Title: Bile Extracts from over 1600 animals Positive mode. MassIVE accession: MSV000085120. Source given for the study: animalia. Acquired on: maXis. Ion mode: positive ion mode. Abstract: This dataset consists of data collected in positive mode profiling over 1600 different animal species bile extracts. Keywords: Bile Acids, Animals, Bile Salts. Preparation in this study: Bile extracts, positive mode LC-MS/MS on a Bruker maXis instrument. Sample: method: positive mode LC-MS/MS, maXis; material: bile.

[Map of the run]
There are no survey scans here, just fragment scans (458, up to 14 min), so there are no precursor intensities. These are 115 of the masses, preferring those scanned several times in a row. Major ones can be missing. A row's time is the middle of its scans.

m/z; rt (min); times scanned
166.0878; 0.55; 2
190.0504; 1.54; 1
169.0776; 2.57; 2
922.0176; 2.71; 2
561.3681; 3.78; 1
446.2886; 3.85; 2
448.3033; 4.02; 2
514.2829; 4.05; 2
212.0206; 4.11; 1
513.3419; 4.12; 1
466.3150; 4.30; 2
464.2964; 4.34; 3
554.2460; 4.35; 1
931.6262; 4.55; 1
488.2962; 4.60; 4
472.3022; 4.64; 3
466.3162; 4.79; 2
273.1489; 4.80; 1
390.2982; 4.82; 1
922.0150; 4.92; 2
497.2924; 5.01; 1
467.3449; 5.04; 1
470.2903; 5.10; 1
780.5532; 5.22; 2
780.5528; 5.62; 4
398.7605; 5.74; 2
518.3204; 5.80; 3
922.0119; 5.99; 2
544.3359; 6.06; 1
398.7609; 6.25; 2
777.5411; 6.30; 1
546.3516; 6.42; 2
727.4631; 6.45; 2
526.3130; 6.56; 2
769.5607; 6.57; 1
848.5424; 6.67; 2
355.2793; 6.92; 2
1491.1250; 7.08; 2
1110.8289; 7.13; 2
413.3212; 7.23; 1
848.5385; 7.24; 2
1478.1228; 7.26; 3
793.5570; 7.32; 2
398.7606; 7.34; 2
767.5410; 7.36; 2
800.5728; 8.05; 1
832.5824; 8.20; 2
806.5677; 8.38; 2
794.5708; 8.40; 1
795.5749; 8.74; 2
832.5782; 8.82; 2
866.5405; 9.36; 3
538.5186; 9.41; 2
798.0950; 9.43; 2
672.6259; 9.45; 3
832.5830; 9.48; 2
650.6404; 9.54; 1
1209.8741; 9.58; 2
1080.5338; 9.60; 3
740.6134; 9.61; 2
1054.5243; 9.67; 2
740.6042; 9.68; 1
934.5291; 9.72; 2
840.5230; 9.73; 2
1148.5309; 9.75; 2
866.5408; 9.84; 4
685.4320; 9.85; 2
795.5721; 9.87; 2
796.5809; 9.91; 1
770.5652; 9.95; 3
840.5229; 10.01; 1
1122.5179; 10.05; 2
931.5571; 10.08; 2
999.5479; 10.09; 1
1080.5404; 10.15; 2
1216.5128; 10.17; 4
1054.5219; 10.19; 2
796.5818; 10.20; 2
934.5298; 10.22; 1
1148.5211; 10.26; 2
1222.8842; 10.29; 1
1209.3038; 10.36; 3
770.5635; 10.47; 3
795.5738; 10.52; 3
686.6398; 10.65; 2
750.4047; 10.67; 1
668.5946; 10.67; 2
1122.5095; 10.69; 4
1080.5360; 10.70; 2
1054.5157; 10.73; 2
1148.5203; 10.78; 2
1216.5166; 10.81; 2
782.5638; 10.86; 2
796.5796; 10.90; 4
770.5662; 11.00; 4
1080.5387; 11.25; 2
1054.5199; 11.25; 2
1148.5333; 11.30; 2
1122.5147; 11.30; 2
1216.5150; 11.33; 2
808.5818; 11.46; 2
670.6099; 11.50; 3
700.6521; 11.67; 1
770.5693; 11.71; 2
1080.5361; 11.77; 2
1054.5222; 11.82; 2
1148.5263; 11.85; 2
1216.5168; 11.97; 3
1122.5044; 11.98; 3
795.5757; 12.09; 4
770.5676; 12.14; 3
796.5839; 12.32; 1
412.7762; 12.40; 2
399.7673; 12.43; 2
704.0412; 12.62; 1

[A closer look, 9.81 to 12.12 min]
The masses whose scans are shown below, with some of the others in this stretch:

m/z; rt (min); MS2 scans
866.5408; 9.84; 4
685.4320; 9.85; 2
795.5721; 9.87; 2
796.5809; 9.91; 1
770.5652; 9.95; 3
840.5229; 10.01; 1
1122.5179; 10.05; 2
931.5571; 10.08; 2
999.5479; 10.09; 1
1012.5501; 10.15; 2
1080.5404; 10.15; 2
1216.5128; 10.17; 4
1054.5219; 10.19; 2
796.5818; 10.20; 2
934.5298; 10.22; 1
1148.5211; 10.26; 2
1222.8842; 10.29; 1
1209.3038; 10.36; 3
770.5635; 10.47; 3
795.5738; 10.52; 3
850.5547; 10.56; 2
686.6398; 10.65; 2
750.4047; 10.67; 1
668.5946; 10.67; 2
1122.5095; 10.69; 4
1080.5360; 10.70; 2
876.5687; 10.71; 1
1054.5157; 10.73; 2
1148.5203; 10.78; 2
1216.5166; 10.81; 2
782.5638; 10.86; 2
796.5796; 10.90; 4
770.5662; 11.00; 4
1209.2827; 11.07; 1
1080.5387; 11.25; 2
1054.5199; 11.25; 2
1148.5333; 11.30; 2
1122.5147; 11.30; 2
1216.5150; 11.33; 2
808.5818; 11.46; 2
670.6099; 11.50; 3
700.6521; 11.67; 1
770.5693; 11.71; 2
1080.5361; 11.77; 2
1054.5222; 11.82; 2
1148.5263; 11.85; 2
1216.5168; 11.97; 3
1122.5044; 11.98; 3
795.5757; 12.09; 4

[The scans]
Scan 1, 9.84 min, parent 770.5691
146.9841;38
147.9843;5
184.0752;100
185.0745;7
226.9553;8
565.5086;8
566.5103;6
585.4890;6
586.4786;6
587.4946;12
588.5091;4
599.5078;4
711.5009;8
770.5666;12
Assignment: Best ion formula, uncertain: C43H81NO8P+.
Peaks:
  184.0752: C12H10NO+
  566.5103: C35H68NO4+
  585.4890: C38H65O4+
  770.5666: C43H81NO8P+ (precursor)

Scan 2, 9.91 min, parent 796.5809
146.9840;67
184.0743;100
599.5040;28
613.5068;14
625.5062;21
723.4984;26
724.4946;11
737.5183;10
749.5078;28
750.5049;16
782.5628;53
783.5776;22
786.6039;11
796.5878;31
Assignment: C45H83NO8P+; most likely C45H82NO8P as [M+H]+. No structure assigned. Estimated probability 0.84.
Peaks:
  599.5040: C39H67O4+
  723.4984: C41H72O8P+
  724.4946: C40H71NO8P+
  782.5628: C44H81NO8P+
  783.5776: C44H82NO8P+•
  796.5878: C45H83NO8P+ (precursor)

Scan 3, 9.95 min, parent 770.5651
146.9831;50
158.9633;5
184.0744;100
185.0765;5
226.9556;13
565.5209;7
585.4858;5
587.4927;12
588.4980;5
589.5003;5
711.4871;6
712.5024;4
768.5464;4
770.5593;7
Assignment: Best ion formula, uncertain: C43H81NO8P+.
Peaks:
  585.4858: C38H65O4+
  770.5593: C43H81NO8P+ (precursor)

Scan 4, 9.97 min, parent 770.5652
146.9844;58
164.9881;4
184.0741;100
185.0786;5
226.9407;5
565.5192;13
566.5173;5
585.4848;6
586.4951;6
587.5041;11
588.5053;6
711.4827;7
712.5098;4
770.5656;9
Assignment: Best ion formula, uncertain: C43H81NO8P+.
Peaks:
  565.5192: C36H69O4+
  585.4848: C38H65O4+
  587.5041: C38H67O4+
  770.5656: C43H81NO8P+ (precursor)

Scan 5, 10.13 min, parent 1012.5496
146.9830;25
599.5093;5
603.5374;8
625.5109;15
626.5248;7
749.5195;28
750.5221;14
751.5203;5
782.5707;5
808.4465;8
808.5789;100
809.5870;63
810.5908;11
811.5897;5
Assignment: Best ion formula, uncertain: C53H84NNaO14P+. A better scan would help confirm this.

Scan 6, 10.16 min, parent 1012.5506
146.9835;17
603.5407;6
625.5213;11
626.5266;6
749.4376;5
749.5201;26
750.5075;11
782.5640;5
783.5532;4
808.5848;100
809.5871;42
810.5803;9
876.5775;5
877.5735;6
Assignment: C53H84NNaO14P+; most likely C53H84NO14P as [M+Na]+. No structure assigned. A better scan would help confirm this. Estimated probability 0.80.
Peaks:
  808.5848: C51H79NNaO5+
Ranked candidates for C53H84NO14P [M+Na]+:
  Ridaforolimus, COC1CC2CCC(C)C(O)(O2)C(=O)C(=O)N2CCCCC2C(=O)OC(C(C)CC2CCC(OP(C)(C)=O)C(OC)C2)CC(=O)C(C)C=C(C)C(O)C(OC)C(=O)C(C)CC(C)C=CC=CC=C1C 0.34
  COC1CC2CCC(C)C(O)(O2)C(=O)C(=O)N2CCCCC2C(=O)OC(C(C)CC2CCC(OP(C)(C)=O)C(OC)C2)CC(=O)C(C)=CC(C)C(O)C(OC)C(=O)C(C)CC(C)C=CC=CC=C1C 0.05
  COC1CC2CCC(C)C(O)(O2)C(=O)C(=O)N2CCCCC2C(=O)OC(CCCC2CCC(OP(C)(C)=O)C(OC)C2)CC(=O)C(C)C=C(C)C(O)C(OC)C(=O)C(C)CC(C)C=CC=CC=C1C 0.04
  COC1CC2CCC(C)C(O)(O2)C(=O)C(=O)N2CCCCC2C(=O)OC(C(C)CCOC2CCC(OP(C)(C)=O)CC2)CC(=O)C(C)C=C(C)C(O)C(OC)C(=O)C(C)CC(C)C=CC=CC=C1C 0.04
  other 0.53

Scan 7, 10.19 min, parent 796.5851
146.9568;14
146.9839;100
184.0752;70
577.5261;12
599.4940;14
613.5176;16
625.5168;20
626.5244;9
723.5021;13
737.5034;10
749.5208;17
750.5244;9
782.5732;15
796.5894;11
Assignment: C45H83NO8P+; most likely C45H82NO8P as [M+H]+. No structure assigned. Estimated probability 0.80.
Peaks:
  184.0752: C12H10NO+
  613.5176: C40H69O4+
  782.5732: C44H81NO8P+
  796.5894: C45H83NO8P+ (precursor)

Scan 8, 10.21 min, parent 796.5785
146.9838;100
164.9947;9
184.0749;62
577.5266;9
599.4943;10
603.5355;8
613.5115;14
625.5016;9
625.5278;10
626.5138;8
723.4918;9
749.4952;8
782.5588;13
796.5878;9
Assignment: Best ion formula, uncertain: C45H83NO8P+.
Peaks:
  164.9947: C4H6O5P+
  184.0749: C12H10NO+
  603.5355: C39H71O4+
  625.5278: C38H74O4P+
  723.4918: C41H72O8P+
  796.5878: C45H83NO8P+ (precursor)

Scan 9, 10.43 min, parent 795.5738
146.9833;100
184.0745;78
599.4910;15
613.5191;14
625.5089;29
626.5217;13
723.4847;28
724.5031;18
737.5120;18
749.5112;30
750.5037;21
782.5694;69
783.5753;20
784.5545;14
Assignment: Best ion formula, uncertain: C45H81NO8P+. What was isolated is the M+1 isotope of that ion. Estimated probability 0.52.

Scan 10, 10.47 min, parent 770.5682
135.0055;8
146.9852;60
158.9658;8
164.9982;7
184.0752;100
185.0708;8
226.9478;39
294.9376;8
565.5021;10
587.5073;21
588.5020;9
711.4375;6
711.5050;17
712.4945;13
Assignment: C43H81NO8P+; most likely C43H80NO8P as [M+H]+. No structure assigned. Estimated probability 0.98. Likely class: Glycerophospholipids.
Peaks:
  184.0752: C12H10NO+
  712.4945: C39H71NO8P+

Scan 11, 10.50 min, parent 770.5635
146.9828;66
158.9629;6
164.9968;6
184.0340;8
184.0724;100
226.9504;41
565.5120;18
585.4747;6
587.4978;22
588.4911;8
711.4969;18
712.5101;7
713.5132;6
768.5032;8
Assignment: Best ion formula, uncertain: C43H81NO8P+. Estimated probability 0.59.
Peaks:
  184.0724: C5H15NO4P+
  711.4969: C40H72O8P+

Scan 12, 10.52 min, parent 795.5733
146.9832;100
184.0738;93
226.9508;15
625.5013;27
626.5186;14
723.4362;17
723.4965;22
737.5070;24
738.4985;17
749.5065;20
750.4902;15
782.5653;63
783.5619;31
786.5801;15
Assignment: Best ion formula, uncertain: C45H81NO8P+.

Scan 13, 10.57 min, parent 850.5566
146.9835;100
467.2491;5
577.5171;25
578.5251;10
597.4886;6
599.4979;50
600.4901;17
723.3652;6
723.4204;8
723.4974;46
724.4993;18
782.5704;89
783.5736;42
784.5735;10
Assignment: Best ion formula, uncertain: C45H82NNaO10P+. This ion alone may not settle the call. Estimated probability 0.55.
Peaks:
  723.4204: C37H65NaO10P+

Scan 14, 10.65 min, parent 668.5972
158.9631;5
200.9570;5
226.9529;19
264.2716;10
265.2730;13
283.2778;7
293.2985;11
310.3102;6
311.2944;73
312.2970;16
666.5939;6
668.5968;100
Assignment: Best ion formula, uncertain: C44H78NO3+. A better scan would help confirm this. Estimated probability 0.71.
Peaks:
  310.3102: C20H40NO+
  311.2944: C20H39O2+
  668.5968: C44H78NO3+ (precursor)

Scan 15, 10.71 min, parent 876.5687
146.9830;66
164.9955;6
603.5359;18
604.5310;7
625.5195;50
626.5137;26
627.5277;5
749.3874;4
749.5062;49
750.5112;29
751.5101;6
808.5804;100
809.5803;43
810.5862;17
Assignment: Best ion formula, uncertain: C47H84NNaO10P+. This ion alone may not settle the call. Estimated probability 0.67.
Peaks:
  603.5359: C39H71O4+

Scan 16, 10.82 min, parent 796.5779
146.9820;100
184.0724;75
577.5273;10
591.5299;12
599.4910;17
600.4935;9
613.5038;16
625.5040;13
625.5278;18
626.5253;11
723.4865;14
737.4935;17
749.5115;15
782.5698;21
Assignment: Best ion formula, uncertain: C45H83NO8P+. A better scan would help confirm this.

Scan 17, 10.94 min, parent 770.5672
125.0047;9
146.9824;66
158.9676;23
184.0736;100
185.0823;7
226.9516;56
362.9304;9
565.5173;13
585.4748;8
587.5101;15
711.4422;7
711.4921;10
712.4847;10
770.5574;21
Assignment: C43H81NO8P+; most likely C43H80NO8P as [M+H]+. No structure assigned. Estimated probability 0.96. Likely class: Glycerophospholipids.
Peaks:
  158.9676: CH4O7P+
  184.0736: C5H15NO4P+
  565.5173: C36H69O4+
  711.4921: C40H72O8P+
  712.4847: C39H71NO8P+

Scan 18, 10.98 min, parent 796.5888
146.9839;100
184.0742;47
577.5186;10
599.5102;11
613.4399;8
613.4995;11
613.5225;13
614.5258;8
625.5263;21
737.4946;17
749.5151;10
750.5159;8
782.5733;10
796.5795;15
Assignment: Best ion formula, uncertain: C45H83NO8P+. A better scan would help confirm this. Estimated probability 0.88.
Peaks:
  577.5186: C37H69O4+
  782.5733: C44H81NO8P+
  796.5795: C45H83NO8P+ (precursor)

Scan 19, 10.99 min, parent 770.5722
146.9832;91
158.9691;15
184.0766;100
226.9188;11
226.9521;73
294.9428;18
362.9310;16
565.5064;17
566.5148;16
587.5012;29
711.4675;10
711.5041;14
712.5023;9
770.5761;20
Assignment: C43H81NO8P+; most likely C43H80NO8P as [M+H]+. No structure assigned. Estimated probability 0.87. Likely class: Glycerophospholipids. A better scan would help confirm this.
Peaks:
  158.9691: CH4O7P+
  184.0766: C12H10NO+
  566.5148: C35H68NO4+
  587.5012: C38H67O4+
  770.5761: C43H81NO8P+ (precursor)

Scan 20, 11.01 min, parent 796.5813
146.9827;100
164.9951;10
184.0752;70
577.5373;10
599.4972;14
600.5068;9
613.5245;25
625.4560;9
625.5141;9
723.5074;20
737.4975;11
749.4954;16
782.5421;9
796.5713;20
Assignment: Best ion formula, uncertain: C45H83NO8P+.

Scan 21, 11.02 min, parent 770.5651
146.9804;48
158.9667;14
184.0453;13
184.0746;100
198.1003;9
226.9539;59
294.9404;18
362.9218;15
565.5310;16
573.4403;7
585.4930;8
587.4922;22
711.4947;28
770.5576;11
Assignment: Best ion formula, uncertain: C43H81NO8P+.

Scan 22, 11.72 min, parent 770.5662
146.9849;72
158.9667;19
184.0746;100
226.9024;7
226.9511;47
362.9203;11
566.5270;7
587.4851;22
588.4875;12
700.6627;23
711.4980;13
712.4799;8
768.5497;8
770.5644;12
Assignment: C43H81NO8P+; most likely C43H80NO8P as [M+H]+. No structure assigned. Estimated probability 0.87. Likely class: Glycerophospholipids.
Peaks:
  566.5270: C39H68NO+
  711.4980: C40H72O8P+
  770.5644: C43H81NO8P+ (precursor)

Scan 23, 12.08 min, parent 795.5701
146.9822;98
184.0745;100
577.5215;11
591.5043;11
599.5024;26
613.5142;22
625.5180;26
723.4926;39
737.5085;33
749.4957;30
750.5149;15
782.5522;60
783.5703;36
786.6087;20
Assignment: Best ion formula, uncertain: C45H81NO8P+.

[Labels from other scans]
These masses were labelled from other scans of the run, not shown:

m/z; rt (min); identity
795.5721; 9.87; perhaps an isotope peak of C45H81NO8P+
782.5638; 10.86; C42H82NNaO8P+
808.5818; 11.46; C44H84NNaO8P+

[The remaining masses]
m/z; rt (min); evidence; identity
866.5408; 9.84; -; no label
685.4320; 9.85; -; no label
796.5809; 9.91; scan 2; probably C45H82NO8P [M+H]+
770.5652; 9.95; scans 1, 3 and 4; tentatively C43H81NO8P+
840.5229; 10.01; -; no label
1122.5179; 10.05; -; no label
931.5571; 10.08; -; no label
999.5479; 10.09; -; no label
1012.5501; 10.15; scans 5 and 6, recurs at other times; probably C53H84NO14P [M+Na]+ (perhaps background, or a peak's tail)
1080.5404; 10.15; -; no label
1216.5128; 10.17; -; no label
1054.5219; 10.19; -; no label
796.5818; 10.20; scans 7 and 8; probably C45H82NO8P [M+H]+
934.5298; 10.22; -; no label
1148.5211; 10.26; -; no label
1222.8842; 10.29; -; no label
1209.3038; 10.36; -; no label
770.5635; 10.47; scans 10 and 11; probably C43H80NO8P [M+H]+
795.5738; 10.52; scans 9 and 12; perhaps an isotope peak of C45H81NO8P+
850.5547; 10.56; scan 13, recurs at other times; tentatively C45H82NNaO10P+ (perhaps background, or a peak's tail)
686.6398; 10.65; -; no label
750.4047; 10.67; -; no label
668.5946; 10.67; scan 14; tentatively C44H78NO3+
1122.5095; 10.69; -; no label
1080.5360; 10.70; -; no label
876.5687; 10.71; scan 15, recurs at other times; tentatively C47H84NNaO10P+ (perhaps background, or a peak's tail)
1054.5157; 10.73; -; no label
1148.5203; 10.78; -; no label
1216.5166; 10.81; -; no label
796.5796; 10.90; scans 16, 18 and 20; tentatively C45H83NO8P+
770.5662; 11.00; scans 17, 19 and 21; probably C43H80NO8P [M+H]+
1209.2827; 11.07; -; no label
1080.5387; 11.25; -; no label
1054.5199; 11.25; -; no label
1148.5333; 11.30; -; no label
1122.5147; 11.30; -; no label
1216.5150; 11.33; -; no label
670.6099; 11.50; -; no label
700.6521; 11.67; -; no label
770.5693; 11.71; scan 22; probably C43H80NO8P [M+H]+
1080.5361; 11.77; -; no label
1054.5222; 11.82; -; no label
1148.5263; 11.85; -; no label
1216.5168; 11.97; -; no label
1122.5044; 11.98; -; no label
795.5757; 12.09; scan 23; perhaps an isotope peak of C45H81NO8P+